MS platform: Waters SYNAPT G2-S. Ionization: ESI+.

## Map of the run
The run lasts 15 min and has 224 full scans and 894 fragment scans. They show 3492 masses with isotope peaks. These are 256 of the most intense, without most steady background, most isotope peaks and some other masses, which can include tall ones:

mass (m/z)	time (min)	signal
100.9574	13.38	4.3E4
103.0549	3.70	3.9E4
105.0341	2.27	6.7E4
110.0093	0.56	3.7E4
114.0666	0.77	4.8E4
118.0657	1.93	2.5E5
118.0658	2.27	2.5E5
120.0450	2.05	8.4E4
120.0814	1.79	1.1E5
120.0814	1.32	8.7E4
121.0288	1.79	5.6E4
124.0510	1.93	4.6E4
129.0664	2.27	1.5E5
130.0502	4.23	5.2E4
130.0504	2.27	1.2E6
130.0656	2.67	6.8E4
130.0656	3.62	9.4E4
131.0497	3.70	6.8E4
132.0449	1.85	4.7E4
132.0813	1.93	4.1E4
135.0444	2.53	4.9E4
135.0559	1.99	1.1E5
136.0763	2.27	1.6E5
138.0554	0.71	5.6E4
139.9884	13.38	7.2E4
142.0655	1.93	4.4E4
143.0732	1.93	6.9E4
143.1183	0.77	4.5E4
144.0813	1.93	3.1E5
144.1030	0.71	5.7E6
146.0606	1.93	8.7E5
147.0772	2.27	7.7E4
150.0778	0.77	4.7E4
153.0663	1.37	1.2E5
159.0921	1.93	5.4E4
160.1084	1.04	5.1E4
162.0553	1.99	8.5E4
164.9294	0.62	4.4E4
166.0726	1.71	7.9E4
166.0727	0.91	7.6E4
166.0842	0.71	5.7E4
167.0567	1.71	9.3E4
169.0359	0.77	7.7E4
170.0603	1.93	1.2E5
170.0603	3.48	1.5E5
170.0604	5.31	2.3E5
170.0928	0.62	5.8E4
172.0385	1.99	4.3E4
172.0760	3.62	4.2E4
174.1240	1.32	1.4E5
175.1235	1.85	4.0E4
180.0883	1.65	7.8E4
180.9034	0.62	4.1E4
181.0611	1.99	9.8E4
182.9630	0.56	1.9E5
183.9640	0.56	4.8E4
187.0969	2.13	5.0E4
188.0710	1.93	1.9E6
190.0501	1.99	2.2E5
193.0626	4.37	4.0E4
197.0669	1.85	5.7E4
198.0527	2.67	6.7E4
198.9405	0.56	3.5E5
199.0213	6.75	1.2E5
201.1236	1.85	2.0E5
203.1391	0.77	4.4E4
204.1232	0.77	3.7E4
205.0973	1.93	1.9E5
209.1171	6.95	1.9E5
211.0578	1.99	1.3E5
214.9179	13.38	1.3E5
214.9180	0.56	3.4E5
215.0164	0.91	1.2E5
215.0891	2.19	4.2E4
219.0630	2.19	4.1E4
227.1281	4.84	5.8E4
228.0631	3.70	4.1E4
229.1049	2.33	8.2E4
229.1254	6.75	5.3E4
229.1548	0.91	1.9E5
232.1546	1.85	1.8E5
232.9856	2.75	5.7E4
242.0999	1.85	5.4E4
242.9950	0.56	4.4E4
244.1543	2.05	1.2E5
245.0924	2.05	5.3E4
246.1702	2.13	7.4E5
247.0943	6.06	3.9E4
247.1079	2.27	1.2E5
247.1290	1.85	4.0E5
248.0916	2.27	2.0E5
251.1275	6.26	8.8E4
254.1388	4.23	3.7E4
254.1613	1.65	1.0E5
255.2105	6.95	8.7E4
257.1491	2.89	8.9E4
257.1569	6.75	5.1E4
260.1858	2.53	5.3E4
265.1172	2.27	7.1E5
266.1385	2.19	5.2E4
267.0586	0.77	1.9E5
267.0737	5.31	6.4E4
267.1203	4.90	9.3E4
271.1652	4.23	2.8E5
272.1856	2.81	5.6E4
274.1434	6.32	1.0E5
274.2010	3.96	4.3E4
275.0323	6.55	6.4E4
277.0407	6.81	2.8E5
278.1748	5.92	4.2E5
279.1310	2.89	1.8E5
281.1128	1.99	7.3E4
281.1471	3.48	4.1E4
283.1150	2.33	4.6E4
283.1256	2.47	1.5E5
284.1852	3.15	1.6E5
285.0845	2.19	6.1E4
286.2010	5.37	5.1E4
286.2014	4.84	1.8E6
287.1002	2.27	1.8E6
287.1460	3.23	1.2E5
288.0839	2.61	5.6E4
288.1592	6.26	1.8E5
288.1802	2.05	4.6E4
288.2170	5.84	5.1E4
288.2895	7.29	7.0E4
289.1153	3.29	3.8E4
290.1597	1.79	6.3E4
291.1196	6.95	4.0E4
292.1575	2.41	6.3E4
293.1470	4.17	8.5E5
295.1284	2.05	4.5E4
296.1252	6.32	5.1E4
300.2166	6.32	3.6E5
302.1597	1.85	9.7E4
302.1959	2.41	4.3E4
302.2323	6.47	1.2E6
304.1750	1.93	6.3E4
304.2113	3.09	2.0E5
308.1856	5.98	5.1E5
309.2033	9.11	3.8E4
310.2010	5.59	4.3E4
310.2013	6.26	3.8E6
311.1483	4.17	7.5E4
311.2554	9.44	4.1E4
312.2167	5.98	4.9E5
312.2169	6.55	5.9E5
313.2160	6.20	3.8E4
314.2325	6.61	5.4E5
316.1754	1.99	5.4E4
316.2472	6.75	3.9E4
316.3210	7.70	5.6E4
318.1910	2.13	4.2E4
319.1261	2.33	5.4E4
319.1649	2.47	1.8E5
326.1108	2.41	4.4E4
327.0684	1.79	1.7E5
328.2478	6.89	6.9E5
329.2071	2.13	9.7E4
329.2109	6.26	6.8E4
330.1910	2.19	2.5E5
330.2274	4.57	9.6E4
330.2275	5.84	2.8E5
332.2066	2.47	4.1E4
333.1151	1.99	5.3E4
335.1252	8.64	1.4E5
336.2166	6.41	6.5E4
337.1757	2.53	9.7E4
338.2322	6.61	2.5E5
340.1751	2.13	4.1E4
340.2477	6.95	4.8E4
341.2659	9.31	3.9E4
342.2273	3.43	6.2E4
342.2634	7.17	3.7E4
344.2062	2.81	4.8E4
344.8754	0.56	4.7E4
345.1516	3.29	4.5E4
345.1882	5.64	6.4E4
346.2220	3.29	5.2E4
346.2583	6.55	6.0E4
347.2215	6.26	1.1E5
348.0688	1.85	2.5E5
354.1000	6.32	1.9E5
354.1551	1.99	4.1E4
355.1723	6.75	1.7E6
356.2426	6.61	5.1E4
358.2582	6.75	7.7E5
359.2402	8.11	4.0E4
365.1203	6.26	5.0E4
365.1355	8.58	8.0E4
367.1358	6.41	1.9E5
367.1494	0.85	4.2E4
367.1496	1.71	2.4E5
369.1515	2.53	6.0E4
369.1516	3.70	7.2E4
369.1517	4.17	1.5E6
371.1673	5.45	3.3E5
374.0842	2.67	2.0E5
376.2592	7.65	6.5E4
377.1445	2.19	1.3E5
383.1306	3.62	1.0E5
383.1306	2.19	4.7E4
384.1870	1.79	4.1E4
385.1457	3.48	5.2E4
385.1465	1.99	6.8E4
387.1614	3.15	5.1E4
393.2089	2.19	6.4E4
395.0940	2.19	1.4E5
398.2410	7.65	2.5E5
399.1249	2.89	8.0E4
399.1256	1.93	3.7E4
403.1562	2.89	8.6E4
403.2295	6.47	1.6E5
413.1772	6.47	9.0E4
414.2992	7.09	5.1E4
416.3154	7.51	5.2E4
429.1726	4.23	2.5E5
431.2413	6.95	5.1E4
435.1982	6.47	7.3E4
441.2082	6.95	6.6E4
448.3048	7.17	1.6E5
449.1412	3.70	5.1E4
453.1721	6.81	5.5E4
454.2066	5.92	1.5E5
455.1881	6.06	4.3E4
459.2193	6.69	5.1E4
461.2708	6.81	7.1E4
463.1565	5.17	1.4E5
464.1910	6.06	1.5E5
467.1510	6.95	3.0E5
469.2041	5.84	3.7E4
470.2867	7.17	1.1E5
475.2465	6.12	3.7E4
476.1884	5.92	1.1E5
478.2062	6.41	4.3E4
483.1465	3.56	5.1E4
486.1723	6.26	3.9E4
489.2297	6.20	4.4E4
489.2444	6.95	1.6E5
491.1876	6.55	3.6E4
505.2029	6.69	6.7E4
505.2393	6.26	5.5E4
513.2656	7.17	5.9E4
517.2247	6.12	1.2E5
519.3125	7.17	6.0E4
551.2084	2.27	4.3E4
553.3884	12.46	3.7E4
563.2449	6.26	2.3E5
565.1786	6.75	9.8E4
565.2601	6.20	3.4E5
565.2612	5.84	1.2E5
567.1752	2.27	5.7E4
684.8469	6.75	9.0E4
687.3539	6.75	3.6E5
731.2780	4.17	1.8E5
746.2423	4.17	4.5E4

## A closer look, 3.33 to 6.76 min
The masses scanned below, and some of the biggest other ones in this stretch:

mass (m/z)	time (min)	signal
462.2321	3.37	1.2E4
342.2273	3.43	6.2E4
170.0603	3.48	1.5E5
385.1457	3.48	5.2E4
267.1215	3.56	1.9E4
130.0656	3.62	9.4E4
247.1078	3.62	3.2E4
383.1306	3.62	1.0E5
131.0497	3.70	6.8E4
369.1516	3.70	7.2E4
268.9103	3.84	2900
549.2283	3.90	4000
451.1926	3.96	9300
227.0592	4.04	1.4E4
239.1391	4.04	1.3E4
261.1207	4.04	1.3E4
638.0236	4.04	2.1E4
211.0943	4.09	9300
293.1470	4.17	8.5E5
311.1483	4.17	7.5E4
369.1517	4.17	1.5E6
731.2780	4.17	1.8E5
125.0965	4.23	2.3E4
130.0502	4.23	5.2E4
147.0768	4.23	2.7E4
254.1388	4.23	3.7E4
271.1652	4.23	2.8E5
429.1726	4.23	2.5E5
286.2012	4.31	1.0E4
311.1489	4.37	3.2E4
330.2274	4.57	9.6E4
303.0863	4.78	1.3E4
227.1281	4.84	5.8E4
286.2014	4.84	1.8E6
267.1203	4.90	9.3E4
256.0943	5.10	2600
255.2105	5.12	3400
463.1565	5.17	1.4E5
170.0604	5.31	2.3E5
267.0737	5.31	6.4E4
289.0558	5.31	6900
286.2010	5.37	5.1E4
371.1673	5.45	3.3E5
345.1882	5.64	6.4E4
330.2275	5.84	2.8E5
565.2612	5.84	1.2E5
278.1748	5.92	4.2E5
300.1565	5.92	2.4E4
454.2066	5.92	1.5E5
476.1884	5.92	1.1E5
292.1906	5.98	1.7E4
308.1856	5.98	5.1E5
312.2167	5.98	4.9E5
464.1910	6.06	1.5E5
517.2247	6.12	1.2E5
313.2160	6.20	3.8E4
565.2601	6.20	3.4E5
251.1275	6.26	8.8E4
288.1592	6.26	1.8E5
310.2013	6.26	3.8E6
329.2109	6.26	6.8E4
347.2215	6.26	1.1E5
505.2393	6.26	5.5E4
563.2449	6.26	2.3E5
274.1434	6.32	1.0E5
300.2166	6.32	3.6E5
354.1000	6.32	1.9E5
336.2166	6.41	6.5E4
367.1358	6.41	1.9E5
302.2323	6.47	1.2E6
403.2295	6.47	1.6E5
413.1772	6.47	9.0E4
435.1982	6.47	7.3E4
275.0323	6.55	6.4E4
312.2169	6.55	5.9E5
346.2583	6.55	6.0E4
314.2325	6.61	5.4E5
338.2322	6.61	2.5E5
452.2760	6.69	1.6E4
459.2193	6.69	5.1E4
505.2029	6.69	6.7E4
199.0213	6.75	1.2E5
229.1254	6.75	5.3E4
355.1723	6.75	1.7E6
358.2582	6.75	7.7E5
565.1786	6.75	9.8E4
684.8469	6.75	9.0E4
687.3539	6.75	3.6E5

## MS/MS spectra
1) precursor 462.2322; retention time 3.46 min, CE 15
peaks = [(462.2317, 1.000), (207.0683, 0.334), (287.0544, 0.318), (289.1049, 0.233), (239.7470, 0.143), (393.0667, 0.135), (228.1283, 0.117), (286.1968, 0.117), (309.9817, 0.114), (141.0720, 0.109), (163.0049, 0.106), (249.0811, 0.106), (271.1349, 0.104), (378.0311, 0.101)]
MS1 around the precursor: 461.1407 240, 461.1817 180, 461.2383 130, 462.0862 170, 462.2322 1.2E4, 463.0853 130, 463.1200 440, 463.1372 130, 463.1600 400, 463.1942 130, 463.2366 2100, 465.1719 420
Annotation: No confident formula. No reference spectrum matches.

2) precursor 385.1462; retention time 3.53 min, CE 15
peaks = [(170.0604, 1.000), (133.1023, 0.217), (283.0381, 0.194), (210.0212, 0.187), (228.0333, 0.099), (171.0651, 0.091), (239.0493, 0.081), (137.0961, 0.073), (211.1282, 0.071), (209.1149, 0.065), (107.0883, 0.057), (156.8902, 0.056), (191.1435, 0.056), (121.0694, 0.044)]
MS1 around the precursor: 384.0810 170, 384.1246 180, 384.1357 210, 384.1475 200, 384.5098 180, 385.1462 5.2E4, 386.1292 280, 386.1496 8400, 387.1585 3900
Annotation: Composition C16H26NaO9+; not identified further. A better scan would help confirm this. Much of the strong signal is not assigned to this ion.

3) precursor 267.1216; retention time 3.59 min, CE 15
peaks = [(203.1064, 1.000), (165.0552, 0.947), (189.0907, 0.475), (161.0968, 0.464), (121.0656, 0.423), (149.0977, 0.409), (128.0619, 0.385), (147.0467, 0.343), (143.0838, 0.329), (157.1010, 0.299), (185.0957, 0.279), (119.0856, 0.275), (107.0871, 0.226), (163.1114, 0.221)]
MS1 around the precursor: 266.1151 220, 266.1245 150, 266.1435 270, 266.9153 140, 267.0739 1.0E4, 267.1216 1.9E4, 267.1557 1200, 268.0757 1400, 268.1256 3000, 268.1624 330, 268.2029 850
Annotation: Composition C14H19O5+; not identified further.
Annotated peaks:
m/z 107.0871 C8H11+ loss of C6H8O5
m/z 119.0856 C9H11+ loss of C5H8O5
m/z 121.0656 C8H9O+ loss of C6H10O4
m/z 157.1010 C12H13+ loss of C2H6O5
m/z 161.0968 C11H13O+ loss of C3H6O4
m/z 163.1114 C11H15O+ loss of C3H4O4
m/z 165.0552 C9H9O3+ loss of C5H10O2
m/z 185.0957 C13H13O+
m/z 189.0907 C12H13O2+ loss of C2H6O3
m/z 203.1064 C13H15O2+ loss of CH2O2 + H2O

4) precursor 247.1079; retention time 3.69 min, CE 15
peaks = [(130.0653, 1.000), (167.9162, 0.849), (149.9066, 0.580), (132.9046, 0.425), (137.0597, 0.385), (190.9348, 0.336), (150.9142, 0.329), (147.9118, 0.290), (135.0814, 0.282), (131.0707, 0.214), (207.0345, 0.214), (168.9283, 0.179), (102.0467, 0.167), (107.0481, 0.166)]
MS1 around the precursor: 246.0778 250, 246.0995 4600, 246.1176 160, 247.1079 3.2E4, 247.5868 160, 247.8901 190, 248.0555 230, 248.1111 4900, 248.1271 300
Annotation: Best ion formula, uncertain: C13H15N2O3+. Much of the strong signal is not assigned to this ion.

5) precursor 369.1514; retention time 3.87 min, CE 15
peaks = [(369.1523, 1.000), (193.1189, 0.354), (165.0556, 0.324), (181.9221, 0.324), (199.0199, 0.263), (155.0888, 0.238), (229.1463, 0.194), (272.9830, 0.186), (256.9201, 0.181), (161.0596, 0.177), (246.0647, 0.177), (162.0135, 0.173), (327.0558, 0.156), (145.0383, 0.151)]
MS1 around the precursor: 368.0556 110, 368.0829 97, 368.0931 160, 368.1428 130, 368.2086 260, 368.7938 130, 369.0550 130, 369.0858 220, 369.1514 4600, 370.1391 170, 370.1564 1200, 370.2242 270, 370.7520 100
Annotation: Best ion formula, uncertain: C16H26NaO8+. A better scan would help confirm this. Much of the strong signal is not assigned to this ion.

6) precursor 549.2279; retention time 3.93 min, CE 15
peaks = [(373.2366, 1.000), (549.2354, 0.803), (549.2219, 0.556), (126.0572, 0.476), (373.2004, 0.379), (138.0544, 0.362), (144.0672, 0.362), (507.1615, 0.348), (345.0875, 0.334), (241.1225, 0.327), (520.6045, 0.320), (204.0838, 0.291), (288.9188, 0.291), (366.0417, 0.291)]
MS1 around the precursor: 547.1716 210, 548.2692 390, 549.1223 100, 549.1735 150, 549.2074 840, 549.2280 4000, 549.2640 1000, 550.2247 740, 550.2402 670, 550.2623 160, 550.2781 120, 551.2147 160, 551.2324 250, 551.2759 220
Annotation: Best ion formula, uncertain: C26H38NaO11+. A better scan would help confirm this.

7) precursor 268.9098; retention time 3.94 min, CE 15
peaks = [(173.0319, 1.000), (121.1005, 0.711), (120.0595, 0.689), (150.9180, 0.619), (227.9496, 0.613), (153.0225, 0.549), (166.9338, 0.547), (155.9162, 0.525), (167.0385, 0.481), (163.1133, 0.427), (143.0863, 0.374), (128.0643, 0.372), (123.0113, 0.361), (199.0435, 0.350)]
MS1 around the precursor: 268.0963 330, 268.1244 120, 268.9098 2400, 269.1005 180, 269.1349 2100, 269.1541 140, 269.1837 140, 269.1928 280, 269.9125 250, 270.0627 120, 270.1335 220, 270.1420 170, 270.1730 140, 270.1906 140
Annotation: No confident formula. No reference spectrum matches. The spectrum may be mixed.

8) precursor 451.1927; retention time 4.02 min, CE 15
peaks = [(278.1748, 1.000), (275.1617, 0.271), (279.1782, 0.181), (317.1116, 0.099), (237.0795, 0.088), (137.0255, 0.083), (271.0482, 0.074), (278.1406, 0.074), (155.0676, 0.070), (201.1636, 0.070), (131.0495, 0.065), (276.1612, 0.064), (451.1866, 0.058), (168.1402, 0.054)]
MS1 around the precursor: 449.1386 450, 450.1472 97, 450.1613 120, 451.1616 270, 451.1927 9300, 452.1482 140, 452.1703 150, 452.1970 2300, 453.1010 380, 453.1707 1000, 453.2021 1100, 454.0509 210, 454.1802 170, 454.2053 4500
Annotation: Best ion formula, uncertain: C21H32NaO9+. This spectrum alone may not be enough to confirm it.
Annotated peaks:
m/z 131.0495 C9H7O+
m/z 155.0676 C6H12NaO3+
m/z 201.1636 C15H21+
m/z 275.1617 C15H24NaO3+ loss of C6H8O6

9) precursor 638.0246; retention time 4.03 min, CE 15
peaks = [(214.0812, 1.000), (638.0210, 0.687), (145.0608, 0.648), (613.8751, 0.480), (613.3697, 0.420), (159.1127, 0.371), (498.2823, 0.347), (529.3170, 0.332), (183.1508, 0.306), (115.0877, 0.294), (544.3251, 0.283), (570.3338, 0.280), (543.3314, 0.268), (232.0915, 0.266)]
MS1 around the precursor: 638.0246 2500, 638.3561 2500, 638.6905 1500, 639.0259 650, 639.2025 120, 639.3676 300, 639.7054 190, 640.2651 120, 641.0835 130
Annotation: Low-mass fragments fit 115.0877 C5H11N2O+. No confident formula. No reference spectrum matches. The spectrum may be mixed.

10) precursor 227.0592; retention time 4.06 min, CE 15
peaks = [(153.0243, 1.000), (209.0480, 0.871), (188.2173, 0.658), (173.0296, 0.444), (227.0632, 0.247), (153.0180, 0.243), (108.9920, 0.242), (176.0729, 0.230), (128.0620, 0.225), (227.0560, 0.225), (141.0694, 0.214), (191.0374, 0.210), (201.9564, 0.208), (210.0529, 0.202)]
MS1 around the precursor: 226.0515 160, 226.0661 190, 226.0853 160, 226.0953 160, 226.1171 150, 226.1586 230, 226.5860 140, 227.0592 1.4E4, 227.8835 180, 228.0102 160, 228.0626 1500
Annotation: Best ion formula, uncertain: C8H11N4O2S+. A better scan would help confirm this.

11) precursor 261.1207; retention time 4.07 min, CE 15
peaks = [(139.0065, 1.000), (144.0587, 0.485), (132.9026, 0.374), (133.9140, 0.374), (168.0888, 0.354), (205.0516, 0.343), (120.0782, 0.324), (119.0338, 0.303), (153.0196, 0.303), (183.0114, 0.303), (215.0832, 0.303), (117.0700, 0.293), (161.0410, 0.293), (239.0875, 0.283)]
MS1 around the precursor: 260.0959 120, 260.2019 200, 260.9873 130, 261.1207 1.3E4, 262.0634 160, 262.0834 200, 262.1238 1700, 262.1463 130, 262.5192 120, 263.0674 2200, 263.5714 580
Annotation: Composition C12H18N2NaO3+; not identified further. Another ion of the same compound would help confirm this. Much of the strong signal is not assigned to this ion.

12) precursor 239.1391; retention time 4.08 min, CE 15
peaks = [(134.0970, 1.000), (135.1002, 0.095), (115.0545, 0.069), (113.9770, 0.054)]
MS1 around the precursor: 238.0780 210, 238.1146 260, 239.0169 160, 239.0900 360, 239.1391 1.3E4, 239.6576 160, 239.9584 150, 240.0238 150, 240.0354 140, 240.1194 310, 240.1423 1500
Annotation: Likely formula C12H18N2O3 ([M+H]+, ion C12H19N2O3+). A better scan would help confirm this.
Annotated peaks:
m/z 115.0545 C9H7+
m/z 134.0970 C9H12N+ loss of C3H7NO3

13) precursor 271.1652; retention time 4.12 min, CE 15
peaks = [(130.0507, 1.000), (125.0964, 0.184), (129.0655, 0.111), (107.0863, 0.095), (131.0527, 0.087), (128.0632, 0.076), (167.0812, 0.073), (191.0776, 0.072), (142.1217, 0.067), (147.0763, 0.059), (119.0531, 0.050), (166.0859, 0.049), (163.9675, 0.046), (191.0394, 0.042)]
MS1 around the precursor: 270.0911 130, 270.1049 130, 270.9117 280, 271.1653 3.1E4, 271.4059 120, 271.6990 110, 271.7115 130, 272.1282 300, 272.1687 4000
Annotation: Likely formula C13H22N2O4 ([M+H]+, ion C13H23N2O4+). Class: Carboxylic acids and derivatives.
Annotated peaks:
m/z 107.0863 C8H11+ loss of C5H12N2O4
m/z 125.0964 C8H13O+ loss of C5H10N2O3
m/z 129.0655 C5H9N2O2+ loss of C8H14O2
m/z 130.0507 C5H8NO3+ loss of C8H15NO
m/z 142.1217 C8H16NO+ loss of C5H7NO3
m/z 147.0763 C5H11N2O3+ loss of C8H12O
m/z 166.0859 C9H12NO2+ loss of C4H11NO2
m/z 167.0812 C8H11N2O2+ loss of C5H12O2

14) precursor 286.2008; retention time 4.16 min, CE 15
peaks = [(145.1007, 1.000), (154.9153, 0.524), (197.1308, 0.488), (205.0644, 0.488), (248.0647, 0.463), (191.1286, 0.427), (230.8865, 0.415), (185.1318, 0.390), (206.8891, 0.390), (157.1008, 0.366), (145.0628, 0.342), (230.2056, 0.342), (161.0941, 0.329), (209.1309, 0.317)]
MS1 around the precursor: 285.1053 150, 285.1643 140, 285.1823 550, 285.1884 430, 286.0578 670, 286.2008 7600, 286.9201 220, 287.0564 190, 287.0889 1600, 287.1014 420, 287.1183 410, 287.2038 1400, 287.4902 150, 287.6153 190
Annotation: No confident formula. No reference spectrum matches.

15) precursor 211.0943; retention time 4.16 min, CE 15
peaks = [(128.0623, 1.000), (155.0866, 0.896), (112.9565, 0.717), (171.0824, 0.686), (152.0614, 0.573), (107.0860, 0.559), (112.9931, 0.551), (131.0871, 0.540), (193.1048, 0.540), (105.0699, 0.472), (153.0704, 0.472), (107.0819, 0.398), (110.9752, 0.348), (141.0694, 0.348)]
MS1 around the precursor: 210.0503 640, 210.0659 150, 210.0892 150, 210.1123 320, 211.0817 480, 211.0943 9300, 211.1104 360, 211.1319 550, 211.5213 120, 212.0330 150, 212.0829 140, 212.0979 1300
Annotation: No confident formula. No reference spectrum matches.

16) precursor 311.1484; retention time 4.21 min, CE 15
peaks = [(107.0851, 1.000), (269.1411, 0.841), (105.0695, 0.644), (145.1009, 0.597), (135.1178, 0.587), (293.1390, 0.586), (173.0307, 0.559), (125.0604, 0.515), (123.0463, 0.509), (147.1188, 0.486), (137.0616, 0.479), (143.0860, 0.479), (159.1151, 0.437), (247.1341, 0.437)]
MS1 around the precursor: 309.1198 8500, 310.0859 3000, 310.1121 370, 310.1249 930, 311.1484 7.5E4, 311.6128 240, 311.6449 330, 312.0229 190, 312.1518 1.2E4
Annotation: Best ion formula, uncertain: C16H23O6+.

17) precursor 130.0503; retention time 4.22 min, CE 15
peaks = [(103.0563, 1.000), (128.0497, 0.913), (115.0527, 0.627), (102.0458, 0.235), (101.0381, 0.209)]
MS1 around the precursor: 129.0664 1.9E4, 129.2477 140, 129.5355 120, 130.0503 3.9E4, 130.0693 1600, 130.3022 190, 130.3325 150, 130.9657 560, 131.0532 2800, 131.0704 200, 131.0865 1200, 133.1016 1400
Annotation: Elutes with scan 13, whose fragments include this mass, so it may be a piece broken off in the ion source. Going by this scan only: Best ion formula, uncertain: C5H8NO3+. May be an in-source fragment.

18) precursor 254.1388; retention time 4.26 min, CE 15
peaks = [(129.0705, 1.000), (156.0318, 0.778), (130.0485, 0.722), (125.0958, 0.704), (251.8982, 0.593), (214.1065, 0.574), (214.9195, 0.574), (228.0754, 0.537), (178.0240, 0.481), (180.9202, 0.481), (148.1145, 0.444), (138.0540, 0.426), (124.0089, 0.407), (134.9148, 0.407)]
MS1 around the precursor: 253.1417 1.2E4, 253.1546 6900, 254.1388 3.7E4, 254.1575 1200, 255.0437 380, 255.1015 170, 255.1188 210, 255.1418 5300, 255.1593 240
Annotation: Best ion formula, uncertain: C13H20NO4+. Another ion of the same compound would help confirm this. Much of the strong signal is not assigned to this ion.

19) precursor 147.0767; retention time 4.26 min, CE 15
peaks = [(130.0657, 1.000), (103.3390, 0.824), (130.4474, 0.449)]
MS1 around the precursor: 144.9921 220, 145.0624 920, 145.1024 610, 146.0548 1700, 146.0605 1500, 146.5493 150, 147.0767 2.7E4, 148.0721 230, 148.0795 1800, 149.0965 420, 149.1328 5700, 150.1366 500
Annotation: Best ion formula, uncertain: C5H11N2O3+. May be an in-source fragment. Much of the strong signal is not assigned to this ion.

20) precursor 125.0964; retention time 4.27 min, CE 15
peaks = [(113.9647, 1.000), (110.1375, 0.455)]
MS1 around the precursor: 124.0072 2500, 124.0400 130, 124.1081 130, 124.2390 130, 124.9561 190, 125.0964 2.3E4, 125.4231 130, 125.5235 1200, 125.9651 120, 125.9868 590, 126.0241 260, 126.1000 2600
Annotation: Elutes with scan 13, whose fragments include this mass, so it may be a piece formed before the scan. Without that clue: Best ion formula, uncertain: C8H13O+. May be an in-source fragment. Much of the strong signal is not assigned to this ion.

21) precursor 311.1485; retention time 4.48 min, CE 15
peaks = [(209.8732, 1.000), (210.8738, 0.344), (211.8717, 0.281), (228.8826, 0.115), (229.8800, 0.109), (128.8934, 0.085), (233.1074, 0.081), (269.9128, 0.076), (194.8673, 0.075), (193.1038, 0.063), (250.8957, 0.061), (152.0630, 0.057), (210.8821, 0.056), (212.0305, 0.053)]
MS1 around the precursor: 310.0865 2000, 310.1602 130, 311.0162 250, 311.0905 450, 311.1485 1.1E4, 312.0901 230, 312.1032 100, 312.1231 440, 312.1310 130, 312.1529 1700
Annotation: Best ion formula, uncertain: C16H23O6+. A better scan would help confirm this. Much of the strong signal is not assigned to this ion.

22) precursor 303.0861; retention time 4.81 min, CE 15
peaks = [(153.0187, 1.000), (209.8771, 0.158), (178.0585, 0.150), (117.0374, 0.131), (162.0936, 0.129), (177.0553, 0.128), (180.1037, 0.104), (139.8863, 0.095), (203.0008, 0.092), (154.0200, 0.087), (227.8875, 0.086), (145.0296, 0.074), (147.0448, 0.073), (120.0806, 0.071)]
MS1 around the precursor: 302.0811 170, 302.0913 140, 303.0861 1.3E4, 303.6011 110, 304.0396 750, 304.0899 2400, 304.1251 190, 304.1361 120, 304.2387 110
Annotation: Composition C16H15O6+; not identified further.
Annotated peaks:
m/z 145.0296 C9H5O2+ loss of C7H10O4
m/z 147.0448 C9H7O2+ loss of C7H8O4
m/z 153.0187 C7H5O4+ loss of C9H10O2
m/z 177.0553 C10H9O3+ loss of C6H6O3

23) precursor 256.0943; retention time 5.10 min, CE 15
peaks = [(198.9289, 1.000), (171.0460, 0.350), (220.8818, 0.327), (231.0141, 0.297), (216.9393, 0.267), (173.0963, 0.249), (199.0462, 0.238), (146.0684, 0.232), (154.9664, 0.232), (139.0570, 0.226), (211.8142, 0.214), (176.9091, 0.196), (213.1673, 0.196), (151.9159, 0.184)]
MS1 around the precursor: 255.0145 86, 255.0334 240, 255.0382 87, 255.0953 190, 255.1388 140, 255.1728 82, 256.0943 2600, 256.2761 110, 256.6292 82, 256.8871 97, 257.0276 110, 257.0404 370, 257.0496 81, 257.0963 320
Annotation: No confident formula. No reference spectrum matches.

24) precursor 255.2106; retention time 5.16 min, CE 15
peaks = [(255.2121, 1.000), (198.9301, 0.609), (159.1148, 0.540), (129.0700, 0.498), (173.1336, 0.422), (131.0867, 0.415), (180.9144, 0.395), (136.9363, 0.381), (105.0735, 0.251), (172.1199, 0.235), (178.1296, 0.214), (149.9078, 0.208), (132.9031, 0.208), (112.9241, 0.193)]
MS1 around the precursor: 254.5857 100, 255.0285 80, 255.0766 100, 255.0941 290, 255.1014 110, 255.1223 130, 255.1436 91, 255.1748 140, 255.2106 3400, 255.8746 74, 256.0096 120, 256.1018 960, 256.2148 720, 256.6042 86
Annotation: Low-mass fragments fit 173.1336 C13H17+, 131.0867 C10H11+, 129.0700 C10H9+. No confident formula. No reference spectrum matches.

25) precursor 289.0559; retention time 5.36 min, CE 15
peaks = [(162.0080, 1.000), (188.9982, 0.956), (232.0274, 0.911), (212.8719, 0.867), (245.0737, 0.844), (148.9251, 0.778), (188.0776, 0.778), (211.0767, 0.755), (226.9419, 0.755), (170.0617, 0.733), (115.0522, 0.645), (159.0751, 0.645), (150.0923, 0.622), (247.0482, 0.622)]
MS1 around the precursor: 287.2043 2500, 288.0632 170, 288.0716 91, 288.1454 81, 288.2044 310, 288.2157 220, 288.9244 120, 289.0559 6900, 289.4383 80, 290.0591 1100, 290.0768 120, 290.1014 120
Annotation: No confident formula. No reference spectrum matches.

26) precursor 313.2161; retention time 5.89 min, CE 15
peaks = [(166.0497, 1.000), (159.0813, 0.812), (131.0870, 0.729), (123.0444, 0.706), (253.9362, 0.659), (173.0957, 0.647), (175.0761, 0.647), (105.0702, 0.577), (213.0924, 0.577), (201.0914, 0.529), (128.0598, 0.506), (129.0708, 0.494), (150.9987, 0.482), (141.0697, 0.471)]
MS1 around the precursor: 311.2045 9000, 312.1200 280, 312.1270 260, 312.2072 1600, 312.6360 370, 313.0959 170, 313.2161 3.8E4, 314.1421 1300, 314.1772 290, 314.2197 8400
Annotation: Best ion formula, uncertain: C21H29O2+. Much of the strong signal is not assigned to this ion.

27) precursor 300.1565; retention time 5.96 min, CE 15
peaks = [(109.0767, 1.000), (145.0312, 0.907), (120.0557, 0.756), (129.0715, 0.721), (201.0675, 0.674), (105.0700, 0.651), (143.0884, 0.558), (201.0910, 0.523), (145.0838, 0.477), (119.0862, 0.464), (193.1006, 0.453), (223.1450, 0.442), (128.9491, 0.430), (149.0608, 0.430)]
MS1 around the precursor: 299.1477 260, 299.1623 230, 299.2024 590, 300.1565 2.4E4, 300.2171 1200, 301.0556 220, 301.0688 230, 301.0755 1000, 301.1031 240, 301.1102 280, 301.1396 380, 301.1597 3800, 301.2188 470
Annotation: Best ion formula, uncertain: C16H23NNaO3+. Another ion of the same compound would help confirm this. Much of the strong signal is not assigned to this ion.

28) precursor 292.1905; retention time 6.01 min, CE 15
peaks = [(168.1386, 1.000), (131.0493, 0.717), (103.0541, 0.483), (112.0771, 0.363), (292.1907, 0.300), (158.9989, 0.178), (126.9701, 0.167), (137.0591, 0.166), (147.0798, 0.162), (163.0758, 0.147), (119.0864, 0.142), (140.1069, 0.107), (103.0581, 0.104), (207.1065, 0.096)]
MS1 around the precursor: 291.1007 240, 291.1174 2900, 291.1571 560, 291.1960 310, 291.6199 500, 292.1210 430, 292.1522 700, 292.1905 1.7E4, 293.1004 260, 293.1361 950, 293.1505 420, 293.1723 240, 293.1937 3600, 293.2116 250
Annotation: Likely formula C17H25NO3 ([M+H]+, ion C17H26NO3+).
Annotated peaks:
m/z 103.0541 C8H7+ loss of C9H19NO3
m/z 112.0771 C6H10NO+ loss of C11H16O2
m/z 119.0864 C9H11+ loss of C8H15NO3
m/z 131.0493 C9H7O+ loss of C8H19NO2
m/z 137.0591 C8H9O2+ loss of C9H17NO
m/z 140.1069 C8H14NO+ loss of C9H12O2
m/z 147.0798 C10H11O+ loss of C7H15NO2
m/z 163.0758 C10H11O2+ loss of C7H15NO
m/z 168.1386 C10H18NO+ loss of C7H8O2
m/z 292.1907 precursor
Possible structures for C17H25NO3 [M+H]+ (probability):
COc1cc(CCCCC(=O)N2CCCCC2)ccc1O (in silico): 0.21
5-(3-hydroxy-4-methoxyphenyl)-1-piperidin-1-ylpentan-1-one, COc1ccc(CCCCC(=O)N2CCCCC2)cc1O: 0.06
none of these: 0.73

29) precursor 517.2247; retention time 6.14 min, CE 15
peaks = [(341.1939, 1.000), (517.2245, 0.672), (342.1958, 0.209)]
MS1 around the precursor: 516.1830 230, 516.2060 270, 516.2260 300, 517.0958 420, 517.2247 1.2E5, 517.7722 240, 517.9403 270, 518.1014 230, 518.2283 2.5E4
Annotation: Likely formula C22H38O12 ([M+Na]+, ion C22H38NaO12+).
Annotated peaks:
m/z 341.1939 C16H30NaO6+ loss of C6H8O6
m/z 517.2245 precursor

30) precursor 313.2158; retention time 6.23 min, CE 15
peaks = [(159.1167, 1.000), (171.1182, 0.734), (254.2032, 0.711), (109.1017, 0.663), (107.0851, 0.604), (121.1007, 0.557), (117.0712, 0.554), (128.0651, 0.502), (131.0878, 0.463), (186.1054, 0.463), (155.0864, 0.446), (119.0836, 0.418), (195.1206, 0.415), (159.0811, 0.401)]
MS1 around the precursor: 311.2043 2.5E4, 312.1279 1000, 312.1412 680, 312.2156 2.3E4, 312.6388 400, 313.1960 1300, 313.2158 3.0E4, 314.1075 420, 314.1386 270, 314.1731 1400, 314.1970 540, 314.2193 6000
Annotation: Composition C21H29O2+; not identified further.
Annotated peaks:
m/z 107.0851 C8H11+
m/z 109.1017 C8H13+
m/z 117.0712 C9H9+ loss of C12H20O2
m/z 121.1007 C9H13+ loss of C12H16O2
m/z 155.0864 C12H11+ loss of C9H18O2
m/z 159.0811 C11H11O+ loss of C10H18O
m/z 159.1167 C12H15+ loss of C9H14O2
m/z 171.1182 C13H15+ loss of C8H14O2

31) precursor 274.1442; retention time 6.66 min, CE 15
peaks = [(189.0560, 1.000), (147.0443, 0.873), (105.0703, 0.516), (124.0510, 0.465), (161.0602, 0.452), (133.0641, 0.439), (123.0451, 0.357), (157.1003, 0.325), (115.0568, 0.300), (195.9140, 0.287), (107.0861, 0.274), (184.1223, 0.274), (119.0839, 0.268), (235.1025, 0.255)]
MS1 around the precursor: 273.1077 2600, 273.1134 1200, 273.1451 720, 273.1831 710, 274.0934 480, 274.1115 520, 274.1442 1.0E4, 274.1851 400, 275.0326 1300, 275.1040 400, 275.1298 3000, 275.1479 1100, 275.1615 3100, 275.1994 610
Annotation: Best ion formula, uncertain: C16H20NO3+. Much of the strong signal is not assigned to this ion.

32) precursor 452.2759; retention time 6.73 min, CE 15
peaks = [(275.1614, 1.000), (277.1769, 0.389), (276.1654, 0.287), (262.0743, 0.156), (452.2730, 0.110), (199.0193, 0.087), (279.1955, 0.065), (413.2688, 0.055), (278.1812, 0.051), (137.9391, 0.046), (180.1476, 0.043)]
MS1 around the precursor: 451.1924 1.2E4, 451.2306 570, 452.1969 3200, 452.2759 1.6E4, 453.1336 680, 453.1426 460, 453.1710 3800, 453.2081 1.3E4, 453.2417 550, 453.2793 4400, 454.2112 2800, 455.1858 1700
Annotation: Composition C26H39NNaO4+; not identified further. Another ion of the same compound would help confirm this.
Annotated peaks:
m/z 275.1614 C15H24NaO3+ loss of C11H15NO
m/z 277.1769 C15H26NaO3+ loss of C11H13NO
m/z 452.2730 precursor

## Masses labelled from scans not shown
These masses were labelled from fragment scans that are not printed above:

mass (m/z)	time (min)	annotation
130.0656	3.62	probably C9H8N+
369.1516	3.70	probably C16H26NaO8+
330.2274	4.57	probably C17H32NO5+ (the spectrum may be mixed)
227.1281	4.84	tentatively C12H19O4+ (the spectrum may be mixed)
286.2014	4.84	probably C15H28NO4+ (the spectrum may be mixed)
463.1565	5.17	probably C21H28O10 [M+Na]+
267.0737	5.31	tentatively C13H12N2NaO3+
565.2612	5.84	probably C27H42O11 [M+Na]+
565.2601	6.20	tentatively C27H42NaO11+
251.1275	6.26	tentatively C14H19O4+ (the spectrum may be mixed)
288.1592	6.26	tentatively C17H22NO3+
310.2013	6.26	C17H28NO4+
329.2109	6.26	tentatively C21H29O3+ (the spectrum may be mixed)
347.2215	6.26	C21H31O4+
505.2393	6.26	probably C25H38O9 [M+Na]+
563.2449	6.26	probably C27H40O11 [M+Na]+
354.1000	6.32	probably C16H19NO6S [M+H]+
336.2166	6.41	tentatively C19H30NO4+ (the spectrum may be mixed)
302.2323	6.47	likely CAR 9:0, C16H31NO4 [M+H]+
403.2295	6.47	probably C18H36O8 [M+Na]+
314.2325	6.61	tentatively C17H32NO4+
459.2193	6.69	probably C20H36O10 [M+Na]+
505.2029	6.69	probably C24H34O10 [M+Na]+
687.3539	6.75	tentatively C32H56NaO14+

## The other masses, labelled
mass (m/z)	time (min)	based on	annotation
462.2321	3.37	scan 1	unlabelled
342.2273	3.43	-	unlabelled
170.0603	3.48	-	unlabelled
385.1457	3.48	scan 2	probably C16H26NaO9+ (the spectrum may be mixed)
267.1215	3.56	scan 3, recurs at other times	C14H19O5+ (perhaps background, or a peak's tail)
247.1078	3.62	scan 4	tentatively C13H15N2O3+ (the spectrum may be mixed)
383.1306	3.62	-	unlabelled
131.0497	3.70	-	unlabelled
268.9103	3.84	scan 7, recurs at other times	unlabelled (perhaps background, or a peak's tail)
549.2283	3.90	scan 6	tentatively C26H38NaO11+
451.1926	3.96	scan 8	tentatively C21H32NaO9+
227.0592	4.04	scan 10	tentatively C8H11N4O2S+
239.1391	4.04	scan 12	probably C12H18N2O3 [M+H]+
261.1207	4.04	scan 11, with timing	probably [M+Na]+ of the molecule that gives 239.1391 (C12H18N2O3)
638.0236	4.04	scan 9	unlabelled
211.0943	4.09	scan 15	unlabelled
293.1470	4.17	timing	probably [M+Na]+ of the molecule that gives 271.1652 (C13H22N2O4)
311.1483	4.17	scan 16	tentatively C16H23O6+
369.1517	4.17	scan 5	tentatively C16H26NaO8+ (the spectrum may be mixed)
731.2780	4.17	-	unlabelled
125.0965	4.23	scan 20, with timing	C8H13O+, probably an in-source fragment of the molecule that gives 271.1652 (C13H22N2O4)
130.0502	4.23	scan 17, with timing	C5H8NO3+, probably an in-source fragment of the molecule that gives 271.1652 (C13H22N2O4)
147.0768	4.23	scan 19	tentatively C5H11N2O3+ (the spectrum may be mixed)
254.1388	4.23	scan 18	tentatively C13H20NO4+ (the spectrum may be mixed)
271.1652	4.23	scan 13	probably C13H22N2O4 [M+H]+
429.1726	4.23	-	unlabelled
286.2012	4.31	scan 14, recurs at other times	unlabelled (perhaps background, or a peak's tail)
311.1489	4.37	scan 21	tentatively C16H23O6+ (the spectrum may be mixed)
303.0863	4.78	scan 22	C16H15O6+
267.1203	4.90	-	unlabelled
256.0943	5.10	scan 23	unlabelled
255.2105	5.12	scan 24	unlabelled
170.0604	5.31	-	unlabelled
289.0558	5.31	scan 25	unlabelled
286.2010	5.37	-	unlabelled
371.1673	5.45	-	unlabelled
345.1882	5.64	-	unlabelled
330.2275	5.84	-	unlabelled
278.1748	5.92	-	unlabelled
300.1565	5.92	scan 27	tentatively C16H23NNaO3+ (the spectrum may be mixed)
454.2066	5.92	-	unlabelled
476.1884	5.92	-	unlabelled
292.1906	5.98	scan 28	probably C17H25NO3 [M+H]+
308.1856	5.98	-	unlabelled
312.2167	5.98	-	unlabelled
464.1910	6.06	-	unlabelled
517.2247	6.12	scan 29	probably C22H38O12 [M+Na]+
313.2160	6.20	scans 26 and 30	tentatively C21H29O2+ (the spectrum may be mixed)
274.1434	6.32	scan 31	tentatively C16H20NO3+ (the spectrum may be mixed)
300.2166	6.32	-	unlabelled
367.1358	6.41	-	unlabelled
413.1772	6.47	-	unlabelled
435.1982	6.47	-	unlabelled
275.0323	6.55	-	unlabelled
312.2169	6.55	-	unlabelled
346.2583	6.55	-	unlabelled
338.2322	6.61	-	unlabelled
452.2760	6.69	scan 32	probably C26H39NNaO4+
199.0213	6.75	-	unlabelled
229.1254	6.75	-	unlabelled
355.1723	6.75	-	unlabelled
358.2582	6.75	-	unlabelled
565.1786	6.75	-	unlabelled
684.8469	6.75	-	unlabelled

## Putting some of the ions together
- At 4.04 min, 2 masses probably come from one molecule, C12H18N2O3: 239.1391 [M+H]+ and 261.1207 [M+Na]+.
- At 4.23 min, 4 masses probably come from one molecule, C13H22N2O4: 271.1652 [M+H]+, 293.1470 [M+Na]+, 125.0965 fragment and 130.0502 fragment.